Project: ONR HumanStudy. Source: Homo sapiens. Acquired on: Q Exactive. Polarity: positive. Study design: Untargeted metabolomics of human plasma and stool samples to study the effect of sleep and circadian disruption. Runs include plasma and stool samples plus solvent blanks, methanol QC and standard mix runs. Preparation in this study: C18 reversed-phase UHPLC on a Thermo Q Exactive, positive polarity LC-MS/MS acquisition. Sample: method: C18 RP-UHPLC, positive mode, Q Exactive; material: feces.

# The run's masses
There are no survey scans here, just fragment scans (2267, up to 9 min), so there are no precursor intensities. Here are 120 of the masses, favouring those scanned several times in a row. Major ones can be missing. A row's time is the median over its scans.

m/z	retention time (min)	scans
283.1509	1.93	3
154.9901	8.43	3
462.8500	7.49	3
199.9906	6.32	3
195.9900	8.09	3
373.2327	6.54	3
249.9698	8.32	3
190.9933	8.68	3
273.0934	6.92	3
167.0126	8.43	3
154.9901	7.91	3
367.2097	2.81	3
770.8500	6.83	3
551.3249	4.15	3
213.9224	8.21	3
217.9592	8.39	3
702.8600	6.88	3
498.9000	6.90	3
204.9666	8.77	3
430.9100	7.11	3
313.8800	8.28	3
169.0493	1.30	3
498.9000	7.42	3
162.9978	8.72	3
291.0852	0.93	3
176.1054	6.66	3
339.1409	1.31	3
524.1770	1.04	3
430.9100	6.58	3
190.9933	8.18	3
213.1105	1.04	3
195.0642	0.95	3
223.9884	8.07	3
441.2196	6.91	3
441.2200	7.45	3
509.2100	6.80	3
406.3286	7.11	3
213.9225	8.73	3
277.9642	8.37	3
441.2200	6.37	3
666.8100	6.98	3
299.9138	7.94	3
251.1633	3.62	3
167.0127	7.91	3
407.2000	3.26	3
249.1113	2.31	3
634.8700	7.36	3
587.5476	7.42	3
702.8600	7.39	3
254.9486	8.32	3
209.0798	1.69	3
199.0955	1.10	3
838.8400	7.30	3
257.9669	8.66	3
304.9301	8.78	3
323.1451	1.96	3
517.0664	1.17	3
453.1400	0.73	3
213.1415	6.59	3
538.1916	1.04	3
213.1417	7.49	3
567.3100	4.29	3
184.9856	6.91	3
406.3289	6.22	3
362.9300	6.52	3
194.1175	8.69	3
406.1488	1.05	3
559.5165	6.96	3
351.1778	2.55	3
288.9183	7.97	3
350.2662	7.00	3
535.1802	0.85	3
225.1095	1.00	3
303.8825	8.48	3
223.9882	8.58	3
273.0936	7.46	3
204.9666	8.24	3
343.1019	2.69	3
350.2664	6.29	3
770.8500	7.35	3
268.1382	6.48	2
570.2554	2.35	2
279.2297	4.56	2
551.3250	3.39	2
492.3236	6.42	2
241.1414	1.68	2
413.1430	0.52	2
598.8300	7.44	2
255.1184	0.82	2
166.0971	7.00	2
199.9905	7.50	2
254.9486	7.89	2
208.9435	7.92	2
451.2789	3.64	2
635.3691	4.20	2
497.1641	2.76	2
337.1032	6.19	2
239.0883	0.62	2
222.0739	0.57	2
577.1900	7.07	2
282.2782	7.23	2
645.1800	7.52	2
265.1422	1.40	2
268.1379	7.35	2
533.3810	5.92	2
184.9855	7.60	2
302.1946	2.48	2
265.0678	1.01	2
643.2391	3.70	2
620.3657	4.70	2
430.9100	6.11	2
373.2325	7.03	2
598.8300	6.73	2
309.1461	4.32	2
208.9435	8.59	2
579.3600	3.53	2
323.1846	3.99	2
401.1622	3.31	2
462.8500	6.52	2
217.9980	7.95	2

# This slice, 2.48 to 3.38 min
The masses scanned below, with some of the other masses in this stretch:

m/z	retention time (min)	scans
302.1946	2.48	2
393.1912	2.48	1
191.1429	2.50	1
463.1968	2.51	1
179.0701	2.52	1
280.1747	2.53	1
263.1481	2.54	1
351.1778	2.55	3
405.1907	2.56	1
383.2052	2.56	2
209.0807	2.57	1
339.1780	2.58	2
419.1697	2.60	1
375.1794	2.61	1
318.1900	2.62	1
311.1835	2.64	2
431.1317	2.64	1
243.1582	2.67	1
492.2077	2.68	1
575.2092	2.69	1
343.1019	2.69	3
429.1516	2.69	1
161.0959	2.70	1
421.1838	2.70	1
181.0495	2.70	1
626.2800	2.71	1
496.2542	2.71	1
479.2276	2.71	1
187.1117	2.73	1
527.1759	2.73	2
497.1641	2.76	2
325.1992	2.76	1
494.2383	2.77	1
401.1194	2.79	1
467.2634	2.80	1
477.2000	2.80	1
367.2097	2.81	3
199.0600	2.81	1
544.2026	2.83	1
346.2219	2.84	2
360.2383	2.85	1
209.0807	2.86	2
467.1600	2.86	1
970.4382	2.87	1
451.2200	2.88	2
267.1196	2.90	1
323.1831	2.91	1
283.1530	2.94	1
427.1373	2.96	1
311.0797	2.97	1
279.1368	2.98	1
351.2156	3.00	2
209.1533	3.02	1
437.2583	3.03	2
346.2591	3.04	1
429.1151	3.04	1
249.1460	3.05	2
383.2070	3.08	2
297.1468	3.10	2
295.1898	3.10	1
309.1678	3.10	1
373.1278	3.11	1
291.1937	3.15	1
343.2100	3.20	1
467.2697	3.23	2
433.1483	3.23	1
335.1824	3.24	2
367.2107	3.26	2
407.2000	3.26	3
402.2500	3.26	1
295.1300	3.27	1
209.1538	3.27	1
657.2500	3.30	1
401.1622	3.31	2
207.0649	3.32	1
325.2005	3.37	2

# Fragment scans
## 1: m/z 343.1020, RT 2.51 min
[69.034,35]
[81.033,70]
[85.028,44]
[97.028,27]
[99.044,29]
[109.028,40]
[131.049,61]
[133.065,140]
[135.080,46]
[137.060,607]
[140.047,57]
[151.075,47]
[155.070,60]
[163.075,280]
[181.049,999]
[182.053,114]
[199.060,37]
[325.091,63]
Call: Composition C15H19O9+; not identified further. Estimated probability 1.00.
Annotated peaks: 325.091 C15H17O8+ loss of H2O | 181.049 C9H9O4+ loss of C6H10O5 | 163.075 C10H11O2+ loss of C5H8O7 | 155.070 C8H11O3+ loss of C7H8O6 | 151.075 C9H11O2+ loss of C6H8O7 | 137.060 C8H9O2+ | 133.065 C9H9O+ | 131.049 C9H7O+ | 109.028 C6H5O2+ | 85.028 C4H5O2+ | 81.033 C5H5O+

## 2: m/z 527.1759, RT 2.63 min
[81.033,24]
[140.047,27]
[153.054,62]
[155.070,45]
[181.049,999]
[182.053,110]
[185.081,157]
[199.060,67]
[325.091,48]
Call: Tentatively COc1cc(C(=O)OCC2OC(Oc3cc(OC)c(OC)c(OC)c3)C(O)C(O)C2O)cc(OC)c1O or a related isomer (C24H30O13, [M+H]+). Estimated probability 0.53. Class: Tannins.
Annotated peaks: 325.091 C15H17O8+ | 199.060 C9H11O5+ | 185.081 C9H13O4+ | 181.049 C9H9O4+ | 155.070 C8H11O3+ | 153.054 C8H9O3+
Possible structures for C24H30O13 [M+H]+ (probability): COc1cc(C(=O)OCC2OC(Oc3cc(OC)c(OC)c(OC)c3)C(O)C(O)C2O)cc(OC)c1O: 12% | COc1cc(OC)c(OC2OC(COC(=O)c3cc(OC)c(O)c(OC)c3)C(O)C(O)C2O)c(OC)c1 (in silico): 4% | not listed: 84%

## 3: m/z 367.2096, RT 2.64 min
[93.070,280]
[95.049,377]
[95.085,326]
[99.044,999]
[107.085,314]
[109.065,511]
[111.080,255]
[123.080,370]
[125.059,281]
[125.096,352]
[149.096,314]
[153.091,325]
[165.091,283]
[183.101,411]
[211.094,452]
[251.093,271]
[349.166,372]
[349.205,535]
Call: By mass alone: 107.085 C8H11+, 95.085 C7H11+, 93.070 C7H9+. No confident formula. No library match.

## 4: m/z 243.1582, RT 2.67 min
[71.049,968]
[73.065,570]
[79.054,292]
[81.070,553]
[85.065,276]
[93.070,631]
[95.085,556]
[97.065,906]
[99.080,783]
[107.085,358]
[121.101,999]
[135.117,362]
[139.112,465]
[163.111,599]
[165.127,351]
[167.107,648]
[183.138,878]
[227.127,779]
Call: Likely formula C13H22O4 ([M+H]+, ion C13H23O4+). Estimated probability 0.87.
Annotated peaks: 227.127 C12H19O4+ loss of CH4 | 183.138 C11H19O2+ loss of C2H4O2 | 167.107 C10H15O2+ loss of C3H8O2 | 165.127 C11H17O+ loss of C2H6O3 | 163.111 C11H15O+ | 139.112 C9H15O+ loss of C4H8O3 | 135.117 C10H15+ loss of C3H8O4 | 121.101 C9H13+ loss of C4H10O4 | 107.085 C8H11+ loss of C5H12O4 | 99.080 C6H11O+ loss of C7H12O3 | 97.065 C6H9O+ loss of C7H14O3 | 95.085 C7H11+ loss of C6H12O4 | 93.070 C7H9+ loss of C6H14O4 | 85.065 C5H9O+ loss of C8H14O3 | 81.070 C6H9+ loss of C7H14O4 | 79.054 C6H7+ loss of C7H16O4 | 73.065 C4H9O+ loss of C9H14O3 | 71.049 C4H7O+ loss of C9H16O3

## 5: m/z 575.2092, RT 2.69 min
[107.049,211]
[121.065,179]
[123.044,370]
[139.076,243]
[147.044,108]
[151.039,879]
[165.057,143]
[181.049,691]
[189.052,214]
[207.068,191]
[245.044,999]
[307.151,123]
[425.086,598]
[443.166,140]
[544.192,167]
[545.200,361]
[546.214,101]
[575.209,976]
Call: Tentative composition C27H36NaO12+. Estimated probability 0.59.
Annotated peaks: 575.209 C27H36NaO12+ (precursor) | 545.200 C26H34NaO11+ loss of CH2O | 443.166 C22H28NaO8+ loss of C5H8O4 | 307.151 C15H24NaO5+ | 189.052 C9H10NaO3+ | 181.049 C9H9O4+ | 151.039 C8H7O3+ | 147.044 C9H7O2+ | 139.076 C8H11O2+ | 123.044 C7H7O2+ | 121.065 C8H9O+ | 107.049 C7H7O+

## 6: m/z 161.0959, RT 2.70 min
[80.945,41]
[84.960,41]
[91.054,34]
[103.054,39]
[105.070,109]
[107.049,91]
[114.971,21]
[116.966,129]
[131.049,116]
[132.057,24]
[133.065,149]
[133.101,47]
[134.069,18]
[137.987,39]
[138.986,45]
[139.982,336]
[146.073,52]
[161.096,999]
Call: Tentative composition C11H13O+. Estimated probability 0.76.
Annotated peaks: 161.096 C11H13O+ (precursor) | 133.101 C10H13+ loss of CO | 133.065 C9H9O+ loss of C2H4 | 131.049 C9H7O+ loss of C2H6 | 107.049 C7H7O+ loss of C4H6 | 105.070 C8H9+ loss of C3H4O | 103.054 C8H7+ loss of C3H6O | 91.054 C7H7+ loss of C4H6O

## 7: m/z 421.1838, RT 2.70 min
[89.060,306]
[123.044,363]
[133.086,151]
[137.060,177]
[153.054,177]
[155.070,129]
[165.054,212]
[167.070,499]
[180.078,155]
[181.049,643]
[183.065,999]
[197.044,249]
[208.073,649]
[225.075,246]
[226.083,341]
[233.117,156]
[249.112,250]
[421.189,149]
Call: Likely formula C22H28O8 ([M+H]+, ion C22H29O8+). Estimated probability 0.89.
Annotated peaks: 421.189 C22H29O8+ (precursor) | 249.112 C14H17O4+ loss of C8H12O4 | 233.117 C14H17O3+ loss of C8H12O5 | 225.075 C11H13O5+ loss of C11H16O3 | 197.044 C9H9O5+ | 183.065 C9H11O4+ | 181.049 C9H9O4+ | 167.070 C9H11O3+ | 165.054 C9H9O3+ | 155.070 C8H11O3+ | 153.054 C8H9O3+ | 137.060 C8H9O2+ | 133.086 C6H13O3+ | 123.044 C7H7O2+ | 89.060 C4H9O2+

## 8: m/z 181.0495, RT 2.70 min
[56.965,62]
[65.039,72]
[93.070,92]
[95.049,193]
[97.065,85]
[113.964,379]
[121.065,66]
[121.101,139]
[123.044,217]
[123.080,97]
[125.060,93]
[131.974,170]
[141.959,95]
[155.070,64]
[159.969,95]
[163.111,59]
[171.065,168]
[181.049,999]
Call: Composition C9H9O4+; not identified further.

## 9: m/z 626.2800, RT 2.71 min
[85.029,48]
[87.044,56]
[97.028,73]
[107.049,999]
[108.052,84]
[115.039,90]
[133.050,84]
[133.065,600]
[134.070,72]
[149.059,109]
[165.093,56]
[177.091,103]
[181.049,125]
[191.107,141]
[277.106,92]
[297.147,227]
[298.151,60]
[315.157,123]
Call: Likely formula C30H40O13 ([M+NH4]+, ion C30H44NO13+). Estimated probability 0.98. Class: Diarylheptanoids.
Annotated peaks: 315.157 C19H23O4+ | 297.147 C19H21O3+ | 277.106 C15H17O5+ | 191.107 C12H15O2+ | 181.049 C9H9O4+ | 177.091 C11H13O2+ | 149.059 C9H9O2+ | 133.065 C9H9O+ | 133.050 C5H9O4+ | 115.039 C5H7O3+ | 107.049 C7H7O+ | 97.028 C5H5O2+ | 87.044 C4H7O2+ | 85.029 C4H5O2+
Possible structures for C30H40O13 [M+NH4]+ (probability): O=C(CCc1ccc(O)cc1)CC(CCc1ccc(O)cc1)OC1OC(CO)C(O)C(O)C1OC1OCC(O)(CO)C1O: 5% | O=C(CCc1ccc(O)cc1)CC(CCc1ccc(O)cc1)OC1OC(COC2OC(CO)C(O)C2O)C(O)C(O)C1O: 4% | O=C(CCc1ccc(O)cc1)CC(CCc1ccc(O)cc1)OC1OC(COC2OCC(O)(CO)C2O)C(O)C(O)C1O: 4% | O=C(CCc1ccc(O)cc1)CC(CCc1ccc(O)cc1)OC1OCC(O)C(OC2OC(CO)C(O)C(O)C2O)C1O: 3% | not listed: 84%

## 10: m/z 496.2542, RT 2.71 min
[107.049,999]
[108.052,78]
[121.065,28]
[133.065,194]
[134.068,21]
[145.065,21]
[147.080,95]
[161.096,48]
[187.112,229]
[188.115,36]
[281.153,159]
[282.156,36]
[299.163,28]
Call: Tentatively OCC1OC(OC(CCc2ccc(O)cc2)CC(O)CCc2ccc(O)cc2)C(O)C(O)C1O or a related isomer (C25H34O9, [M+NH4]+). Estimated probability 0.52.
Annotated peaks: 187.112 C13H15O+ | 161.096 C11H13O+ | 147.080 C10H11O+ | 133.065 C9H9O+ | 107.049 C7H7O+

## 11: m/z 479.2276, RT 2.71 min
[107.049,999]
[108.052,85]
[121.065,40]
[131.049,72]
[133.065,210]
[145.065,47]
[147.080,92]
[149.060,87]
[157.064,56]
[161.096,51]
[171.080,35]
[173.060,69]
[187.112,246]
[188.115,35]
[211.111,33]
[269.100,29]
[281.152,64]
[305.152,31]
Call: Elutes with scan 10, and together they fit one molecule, C25H34O9, as [M+NH4]+ there and [M+H]+ here. Tentatively OCC1OC(OC(CCc2ccc(O)cc2)CC(O)CCc2ccc(O)cc2)C(O)C(O)C1O or a related isomer (C25H34O9, [M+H]+). Estimated probability 0.59.
Annotated peaks: 281.152 C19H21O2+ loss of C6H14O7 | 187.112 C13H15O+ | 173.060 C11H9O2+ | 161.096 C11H13O+ | 157.064 C11H9O+ | 149.060 C9H9O2+ | 147.080 C10H11O+ | 145.065 C10H9O+ | 133.065 C9H9O+ | 131.049 C9H7O+ | 121.065 C8H9O+ | 107.049 C7H7O+

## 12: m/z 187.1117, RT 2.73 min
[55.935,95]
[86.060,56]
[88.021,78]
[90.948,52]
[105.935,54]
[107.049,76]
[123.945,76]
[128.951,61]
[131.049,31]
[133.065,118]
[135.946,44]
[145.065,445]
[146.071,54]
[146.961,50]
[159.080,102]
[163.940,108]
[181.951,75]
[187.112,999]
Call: Composition C13H15O+; not identified further. A better scan would help confirm this.

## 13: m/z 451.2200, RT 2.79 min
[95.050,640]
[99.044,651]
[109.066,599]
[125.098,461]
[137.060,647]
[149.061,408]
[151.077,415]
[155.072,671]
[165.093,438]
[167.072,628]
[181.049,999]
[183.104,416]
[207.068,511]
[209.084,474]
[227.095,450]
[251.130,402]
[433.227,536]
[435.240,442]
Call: By mass alone: 109.066 C7H9O+, 95.050 C6H7O+. No confident formula. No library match.

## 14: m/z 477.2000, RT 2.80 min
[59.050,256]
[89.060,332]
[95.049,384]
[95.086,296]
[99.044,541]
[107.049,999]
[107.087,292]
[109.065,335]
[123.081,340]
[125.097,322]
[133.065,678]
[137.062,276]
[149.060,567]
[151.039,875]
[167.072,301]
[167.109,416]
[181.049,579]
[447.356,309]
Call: By mass alone: 107.087 C8H11+, 95.086 C7H11+, 89.060 C4H9O2+, 59.050 C3H7O+. No confident formula. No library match.

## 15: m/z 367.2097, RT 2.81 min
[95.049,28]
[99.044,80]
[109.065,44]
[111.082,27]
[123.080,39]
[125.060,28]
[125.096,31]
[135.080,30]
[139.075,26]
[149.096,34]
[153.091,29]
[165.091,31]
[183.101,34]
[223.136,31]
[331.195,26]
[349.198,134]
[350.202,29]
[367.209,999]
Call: Tentative composition C18H32NaO6+. Estimated probability 0.77.
Annotated peaks: 367.209 C18H32NaO6+ (precursor) | 349.198 C18H30NaO5+ loss of H2O | 183.101 C10H15O3+ loss of C8H17NaO3 | 165.091 C10H13O2+ | 153.091 C9H13O2+ | 149.096 C10H13O+ | 139.075 C8H11O2+ | 125.060 C7H9O2+ | 111.082 C7H11O+ | 109.065 C7H9O+ | 99.044 C5H7O2+ | 95.049 C6H7O+

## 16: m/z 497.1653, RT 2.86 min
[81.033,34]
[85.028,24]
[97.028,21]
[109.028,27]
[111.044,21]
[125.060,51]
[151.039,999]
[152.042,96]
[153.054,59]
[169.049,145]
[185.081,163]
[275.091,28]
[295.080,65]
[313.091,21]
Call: Tentatively COc1cc(C(=O)OCC2OC(Oc3cc(OC)c(OC)c(OC)c3)C(O)C(O)C2O)ccc1O or a related isomer (C23H28O12, [M+H]+). Estimated probability 0.53. Class: Tannins.
Annotated peaks: 295.080 C14H15O7+ | 185.081 C9H13O4+ | 169.049 C8H9O4+ | 153.054 C8H9O3+ | 151.039 C8H7O3+ | 125.060 C7H9O2+
Possible structures for C23H28O12 [M+H]+ (probability): COc1cc(C(=O)OCC2OC(Oc3cc(OC)c(OC)c(OC)c3)C(O)C(O)C2O)ccc1O: 42% | not listed: 58%

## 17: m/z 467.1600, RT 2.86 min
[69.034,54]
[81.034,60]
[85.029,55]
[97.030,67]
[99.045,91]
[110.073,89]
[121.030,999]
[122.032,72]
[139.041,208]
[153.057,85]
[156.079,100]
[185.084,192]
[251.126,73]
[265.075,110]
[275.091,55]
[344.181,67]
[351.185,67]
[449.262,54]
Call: By mass alone: 99.045 C5H7O2+, 97.030 C5H5O2+, 85.029 C4H5O2+, 81.034 C5H5O+. No confident formula. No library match.

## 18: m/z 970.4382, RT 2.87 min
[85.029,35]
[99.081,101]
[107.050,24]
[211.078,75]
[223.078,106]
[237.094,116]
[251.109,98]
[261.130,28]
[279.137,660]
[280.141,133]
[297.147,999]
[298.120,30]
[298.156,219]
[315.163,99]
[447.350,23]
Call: Tentative composition C50H68NO18+. Another ion of the same compound would help confirm this. Estimated probability 0.72.
Annotated peaks: 315.163 C12H27O9+ | 297.147 C19H21O3+ | 279.137 C19H19O2+ | 99.081 C6H11O+

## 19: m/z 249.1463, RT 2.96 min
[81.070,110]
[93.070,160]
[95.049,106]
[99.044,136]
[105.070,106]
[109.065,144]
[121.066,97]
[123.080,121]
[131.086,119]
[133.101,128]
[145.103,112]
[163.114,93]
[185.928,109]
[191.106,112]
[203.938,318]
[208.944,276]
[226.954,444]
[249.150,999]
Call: Composition C15H21O3+; not identified further.

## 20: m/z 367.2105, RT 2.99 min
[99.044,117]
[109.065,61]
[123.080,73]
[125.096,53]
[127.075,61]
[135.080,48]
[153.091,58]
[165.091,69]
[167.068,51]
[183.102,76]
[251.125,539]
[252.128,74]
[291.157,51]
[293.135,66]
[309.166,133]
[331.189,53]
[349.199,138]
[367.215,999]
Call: Likely magnesium adduct ion: MgC16H36O5Cl+. Estimated probability 0.67.

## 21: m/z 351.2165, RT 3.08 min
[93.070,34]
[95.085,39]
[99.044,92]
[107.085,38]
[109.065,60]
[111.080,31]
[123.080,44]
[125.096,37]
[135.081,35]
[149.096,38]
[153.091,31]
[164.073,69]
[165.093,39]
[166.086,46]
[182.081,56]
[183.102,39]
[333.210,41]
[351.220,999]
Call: By mass alone: 107.085 C8H11+, 95.085 C7H11+, 93.070 C7H9+. No confident formula. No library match.

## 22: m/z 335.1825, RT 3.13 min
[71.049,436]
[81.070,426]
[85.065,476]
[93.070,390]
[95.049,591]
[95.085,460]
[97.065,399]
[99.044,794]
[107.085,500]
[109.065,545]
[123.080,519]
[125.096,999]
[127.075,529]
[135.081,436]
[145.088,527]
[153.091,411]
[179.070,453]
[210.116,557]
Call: By mass alone: 107.085 C8H11+, 95.085 C7H11+, 93.070 C7H9+, 81.070 C6H9+. No confident formula. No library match.

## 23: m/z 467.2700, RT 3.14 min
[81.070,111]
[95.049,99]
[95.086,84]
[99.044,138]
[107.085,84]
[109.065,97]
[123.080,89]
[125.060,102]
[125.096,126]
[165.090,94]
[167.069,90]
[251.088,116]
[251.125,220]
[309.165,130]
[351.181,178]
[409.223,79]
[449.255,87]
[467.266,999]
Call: By mass alone: 107.085 C8H11+, 95.086 C7H11+, 81.070 C6H9+. No confident formula. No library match.

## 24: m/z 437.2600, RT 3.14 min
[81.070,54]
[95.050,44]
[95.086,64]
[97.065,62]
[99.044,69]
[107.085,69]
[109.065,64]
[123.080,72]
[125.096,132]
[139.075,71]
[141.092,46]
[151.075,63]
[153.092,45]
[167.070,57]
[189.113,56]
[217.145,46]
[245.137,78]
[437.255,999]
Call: By mass alone: 141.092 C8H13O2+, 107.085 C8H11+, 95.086 C7H11+, 81.070 C6H9+. No confident formula. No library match.

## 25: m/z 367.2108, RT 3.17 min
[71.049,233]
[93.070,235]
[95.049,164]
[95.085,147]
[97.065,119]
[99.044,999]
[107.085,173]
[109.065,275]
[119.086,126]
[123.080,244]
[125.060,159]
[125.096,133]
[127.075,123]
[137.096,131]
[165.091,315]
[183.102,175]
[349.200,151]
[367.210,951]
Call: Likely formula C20H30O6 ([M+H]+, ion C20H31O6+). A better scan would help confirm this. Estimated probability 0.77.
Annotated peaks: 367.210 C20H31O6+ (precursor) | 349.200 C20H29O5+ loss of H2O | 183.102 C10H15O3+ loss of C10H16O3 | 165.091 C10H13O2+ | 137.096 C9H13O+ | 127.075 C7H11O2+ | 125.060 C7H9O2+ | 119.086 C9H11+ | 109.065 C7H9O+ | 107.085 C8H11+ | 99.044 C5H7O2+ | 97.065 C6H9O+ | 95.085 C7H11+ | 95.049 C6H7O+ | 93.070 C7H9+ | 71.049 C4H7O+

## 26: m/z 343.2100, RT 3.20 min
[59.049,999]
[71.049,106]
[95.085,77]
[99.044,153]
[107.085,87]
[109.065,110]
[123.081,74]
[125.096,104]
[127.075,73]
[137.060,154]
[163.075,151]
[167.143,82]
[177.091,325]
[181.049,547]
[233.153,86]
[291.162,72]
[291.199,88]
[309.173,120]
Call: Likely formula C18H30O6 ([M+H]+, ion C18H31O6+). A better scan would help confirm this. Estimated probability 0.74.
Annotated peaks: 233.153 C15H21O2+ | 181.049 C9H9O4+ | 177.091 C11H13O2+ | 167.143 C11H19O+ loss of C7H12O5 | 163.075 C10H11O2+ | 137.060 C8H9O2+ | 127.075 C7H11O2+ | 109.065 C7H9O+ | 107.085 C8H11+ | 99.044 C5H7O2+ | 95.085 C7H11+ | 71.049 C4H7O+ | 59.049 C3H7O+

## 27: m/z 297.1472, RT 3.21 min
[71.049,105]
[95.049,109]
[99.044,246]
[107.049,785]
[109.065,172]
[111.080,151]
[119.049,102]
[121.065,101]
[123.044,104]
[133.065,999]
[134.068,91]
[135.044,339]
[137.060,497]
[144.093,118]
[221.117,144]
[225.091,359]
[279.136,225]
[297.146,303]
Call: Composition C19H21O3+; not identified further. A better scan would help confirm this. Estimated probability 0.92.
Annotated peaks: 297.146 C19H21O3+ (precursor) | 279.136 C19H19O2+ loss of H2O | 225.091 C15H13O2+ loss of C4H8O | 221.117 C13H17O3+ loss of C6H4 | 137.060 C8H9O2+ loss of C11H12O | 135.044 C8H7O2+ loss of C11H14O | 133.065 C9H9O+ loss of C10H12O2 | 123.044 C7H7O2+ loss of C12H14O | 121.065 C8H9O+ loss of C11H12O2 | 119.049 C8H7O+ loss of C11H14O2 | 111.080 C7H11O+ loss of C12H10O2 | 109.065 C7H9O+ loss of C12H12O2 | 107.049 C7H7O+ loss of C12H14O2 | 99.044 C5H7O2+ loss of C14H14O | 95.049 C6H7O+ | 71.049 C4H7O+

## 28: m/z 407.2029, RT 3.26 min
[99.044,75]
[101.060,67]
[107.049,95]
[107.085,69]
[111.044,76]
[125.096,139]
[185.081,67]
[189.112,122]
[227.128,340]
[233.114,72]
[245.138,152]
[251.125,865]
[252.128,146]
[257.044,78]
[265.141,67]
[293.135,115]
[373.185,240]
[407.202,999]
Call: Likely formula C20H32O7 ([M+Na]+, ion C20H32NaO7+). A better scan would help confirm this. Estimated probability 0.84.
Annotated peaks: 407.202 C20H32NaO7+ (precursor) | 293.135 C14H22NaO5+ loss of C6H10O2 | 265.141 C13H22NaO4+ loss of C7H10O3 | 251.125 C12H20NaO4+ loss of C8H12O3 | 233.114 C12H18NaO3+ loss of C8H14O4 | 227.128 C12H19O4+ loss of C8H13NaO3 | 189.112 C9H17O4+ | 185.081 C9H13O4+ | 111.044 C6H7O2+ | 107.085 C8H11+ | 107.049 C7H7O+ | 101.060 C5H9O2+ | 99.044 C5H7O2+

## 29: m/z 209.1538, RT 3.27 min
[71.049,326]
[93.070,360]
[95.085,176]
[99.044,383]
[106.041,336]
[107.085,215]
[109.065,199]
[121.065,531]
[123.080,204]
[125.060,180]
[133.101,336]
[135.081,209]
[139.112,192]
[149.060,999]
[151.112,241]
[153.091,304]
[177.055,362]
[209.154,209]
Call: Likely formula C13H20O2 ([M+H]+, ion C13H21O2+). Estimated probability 0.80.
Annotated peaks: 209.154 C13H21O2+ (precursor) | 153.091 C9H13O2+ loss of C4H8 | 151.112 C10H15O+ loss of C3H6O | 139.112 C9H15O+ loss of C4H6O | 133.101 C10H13+ loss of C3H8O2 | 125.060 C7H9O2+ loss of C6H12 | 121.065 C8H9O+ loss of C5H12O | 109.065 C7H9O+ loss of C6H12O | 107.085 C8H11+ loss of C5H10O2 | 99.044 C5H7O2+ loss of C8H14 | 95.085 C7H11+ loss of C6H10O2 | 93.070 C7H9+ loss of C6H12O2 | 71.049 C4H7O+ loss of C9H14O
Possible structures for C13H20O2 [M+H]+ (probability): CC(=O)C=CC12OC1(C)CCCC2(C)C: 10% | hydroxy-beta-ionone, CC(=O)C=CC1=C(C)CC(O)CC1(C)C: 6% | not listed: 84%

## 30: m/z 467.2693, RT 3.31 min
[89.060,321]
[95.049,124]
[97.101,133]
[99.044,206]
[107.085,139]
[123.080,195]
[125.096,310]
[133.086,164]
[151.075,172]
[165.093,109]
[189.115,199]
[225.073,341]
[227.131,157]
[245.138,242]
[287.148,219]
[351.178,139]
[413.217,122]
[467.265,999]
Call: By mass alone: 107.085 C8H11+, 97.101 C7H13+, 89.060 C4H9O2+. No confident formula. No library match.

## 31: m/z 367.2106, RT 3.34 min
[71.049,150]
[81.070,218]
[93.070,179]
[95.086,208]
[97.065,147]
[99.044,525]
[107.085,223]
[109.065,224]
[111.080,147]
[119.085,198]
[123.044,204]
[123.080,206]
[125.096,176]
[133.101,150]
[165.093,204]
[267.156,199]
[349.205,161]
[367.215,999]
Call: By mass alone: 133.101 C10H13+, 119.085 C9H11+, 107.085 C8H11+, 95.086 C7H11+, 93.070 C7H9+, 81.070 C6H9+. Tentative formulas, best first: C20H31O6+ 0.42. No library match. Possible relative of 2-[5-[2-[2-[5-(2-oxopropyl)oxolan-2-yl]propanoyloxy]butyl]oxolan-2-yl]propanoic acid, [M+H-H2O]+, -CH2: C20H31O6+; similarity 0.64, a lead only.

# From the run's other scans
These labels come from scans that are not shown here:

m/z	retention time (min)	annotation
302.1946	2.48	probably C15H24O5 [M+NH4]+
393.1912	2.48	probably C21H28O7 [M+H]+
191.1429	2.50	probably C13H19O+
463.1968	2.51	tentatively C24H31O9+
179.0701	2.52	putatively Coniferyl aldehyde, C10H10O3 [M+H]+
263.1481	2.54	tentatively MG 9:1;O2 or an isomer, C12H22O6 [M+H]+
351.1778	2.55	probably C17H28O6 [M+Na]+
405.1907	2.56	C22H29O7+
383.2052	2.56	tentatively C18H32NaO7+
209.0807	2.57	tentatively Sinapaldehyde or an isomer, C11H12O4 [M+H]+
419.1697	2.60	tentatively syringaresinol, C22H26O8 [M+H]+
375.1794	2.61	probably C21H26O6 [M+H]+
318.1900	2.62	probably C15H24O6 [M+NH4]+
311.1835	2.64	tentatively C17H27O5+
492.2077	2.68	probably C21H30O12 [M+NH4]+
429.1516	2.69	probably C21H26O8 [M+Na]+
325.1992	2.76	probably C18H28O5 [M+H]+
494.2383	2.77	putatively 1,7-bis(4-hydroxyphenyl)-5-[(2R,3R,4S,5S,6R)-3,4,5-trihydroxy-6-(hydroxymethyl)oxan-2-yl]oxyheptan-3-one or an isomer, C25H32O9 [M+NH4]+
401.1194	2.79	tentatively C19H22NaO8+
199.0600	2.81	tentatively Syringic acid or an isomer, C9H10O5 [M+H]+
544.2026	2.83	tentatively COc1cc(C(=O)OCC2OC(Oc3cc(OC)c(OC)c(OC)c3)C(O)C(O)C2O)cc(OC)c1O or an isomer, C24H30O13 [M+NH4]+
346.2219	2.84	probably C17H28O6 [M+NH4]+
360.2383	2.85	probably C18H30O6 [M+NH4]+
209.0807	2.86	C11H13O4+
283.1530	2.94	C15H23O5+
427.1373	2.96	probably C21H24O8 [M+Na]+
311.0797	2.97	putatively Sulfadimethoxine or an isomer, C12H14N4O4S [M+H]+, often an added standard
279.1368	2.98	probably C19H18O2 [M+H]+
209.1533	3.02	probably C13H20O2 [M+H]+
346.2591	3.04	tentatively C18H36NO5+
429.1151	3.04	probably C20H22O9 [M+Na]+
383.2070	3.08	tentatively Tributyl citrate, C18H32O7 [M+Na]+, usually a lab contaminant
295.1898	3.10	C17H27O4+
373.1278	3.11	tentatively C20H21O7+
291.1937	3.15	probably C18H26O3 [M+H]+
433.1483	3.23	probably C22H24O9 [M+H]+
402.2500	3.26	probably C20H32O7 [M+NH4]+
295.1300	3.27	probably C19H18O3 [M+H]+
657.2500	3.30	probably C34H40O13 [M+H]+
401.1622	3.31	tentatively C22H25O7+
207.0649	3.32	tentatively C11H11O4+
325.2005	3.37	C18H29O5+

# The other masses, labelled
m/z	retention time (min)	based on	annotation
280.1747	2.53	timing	probably [M+NH4]+ of the molecule that gives 263.1481 (tentatively MG 9:1;O2 or an isomer)
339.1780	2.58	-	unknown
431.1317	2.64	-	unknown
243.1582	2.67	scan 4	probably C13H22O4 [M+H]+
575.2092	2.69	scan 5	tentatively C27H36NaO12+
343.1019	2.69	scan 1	C15H19O9+
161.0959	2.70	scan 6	tentatively C11H13O+
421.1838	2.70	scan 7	probably C22H28O8 [M+H]+
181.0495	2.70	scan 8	probably C9H9O4+
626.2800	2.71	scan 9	probably C30H40O13 [M+NH4]+
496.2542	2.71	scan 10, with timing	probably [M+NH4]+ of the molecule that gives 479.2276 (C25H34O9)
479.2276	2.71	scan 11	tentatively OCC1OC(OC(CCc2ccc(O)cc2)CC(O)CCc2ccc(O)cc2)C(O)C(O)C1O or an isomer, C25H34O9 [M+H]+
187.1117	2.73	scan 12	probably C13H15O+
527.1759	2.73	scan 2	tentatively COc1cc(C(=O)OCC2OC(Oc3cc(OC)c(OC)c(OC)c3)C(O)C(O)C2O)cc(OC)c1O or an isomer, C24H30O13 [M+H]+
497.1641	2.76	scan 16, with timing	tentatively COc1cc(C(=O)OCC2OC(Oc3cc(OC)c(OC)c(OC)c3)C(O)C(O)C2O)ccc1O or an isomer, C23H28O12 [M+H]+, though it may just be [M+Na]+ of the molecule that gives 492.2077 (C21H30O12)
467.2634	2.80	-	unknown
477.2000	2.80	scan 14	unknown
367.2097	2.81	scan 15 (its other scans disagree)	tentatively C18H32NaO6+
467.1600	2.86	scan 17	unknown
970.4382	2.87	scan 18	tentatively C50H68NO18+
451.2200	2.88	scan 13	unknown
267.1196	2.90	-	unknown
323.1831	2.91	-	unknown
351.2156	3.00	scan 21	unknown
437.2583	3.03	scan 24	unknown
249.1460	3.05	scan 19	probably C15H21O3+
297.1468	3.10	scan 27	probably C19H21O3+
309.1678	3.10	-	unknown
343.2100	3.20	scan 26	probably C18H30O6 [M+H]+
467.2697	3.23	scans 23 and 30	unknown
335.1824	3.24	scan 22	unknown
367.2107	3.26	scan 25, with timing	probably [M+H-H2O]+ of the molecule that gives 402.2500 (C20H32O7)
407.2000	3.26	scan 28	probably C20H32O7 [M+Na]+
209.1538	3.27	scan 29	probably C13H20O2 [M+H]+

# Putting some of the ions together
- At 2.54 min, 2 masses probably come from one molecule, tentatively MG 9:1;O2 or an isomer (C12H22O6): 263.1481 [M+H]+ and 280.1747 [M+NH4]+.
- At 2.71 min, 2 masses probably come from one molecule, tentatively OCC1OC(OC(CCc2ccc(O)cc2)CC(O)CCc2ccc(O)cc2)C(O)C(O)C1O or an isomer (C25H34O9): 479.2276 [M+H]+ and 496.2542 [M+NH4]+.
- At 3.26 min, 2 masses probably come from one molecule, C20H32O7: 402.2500 [M+NH4]+ and 367.2107 [M+H-H2O]+.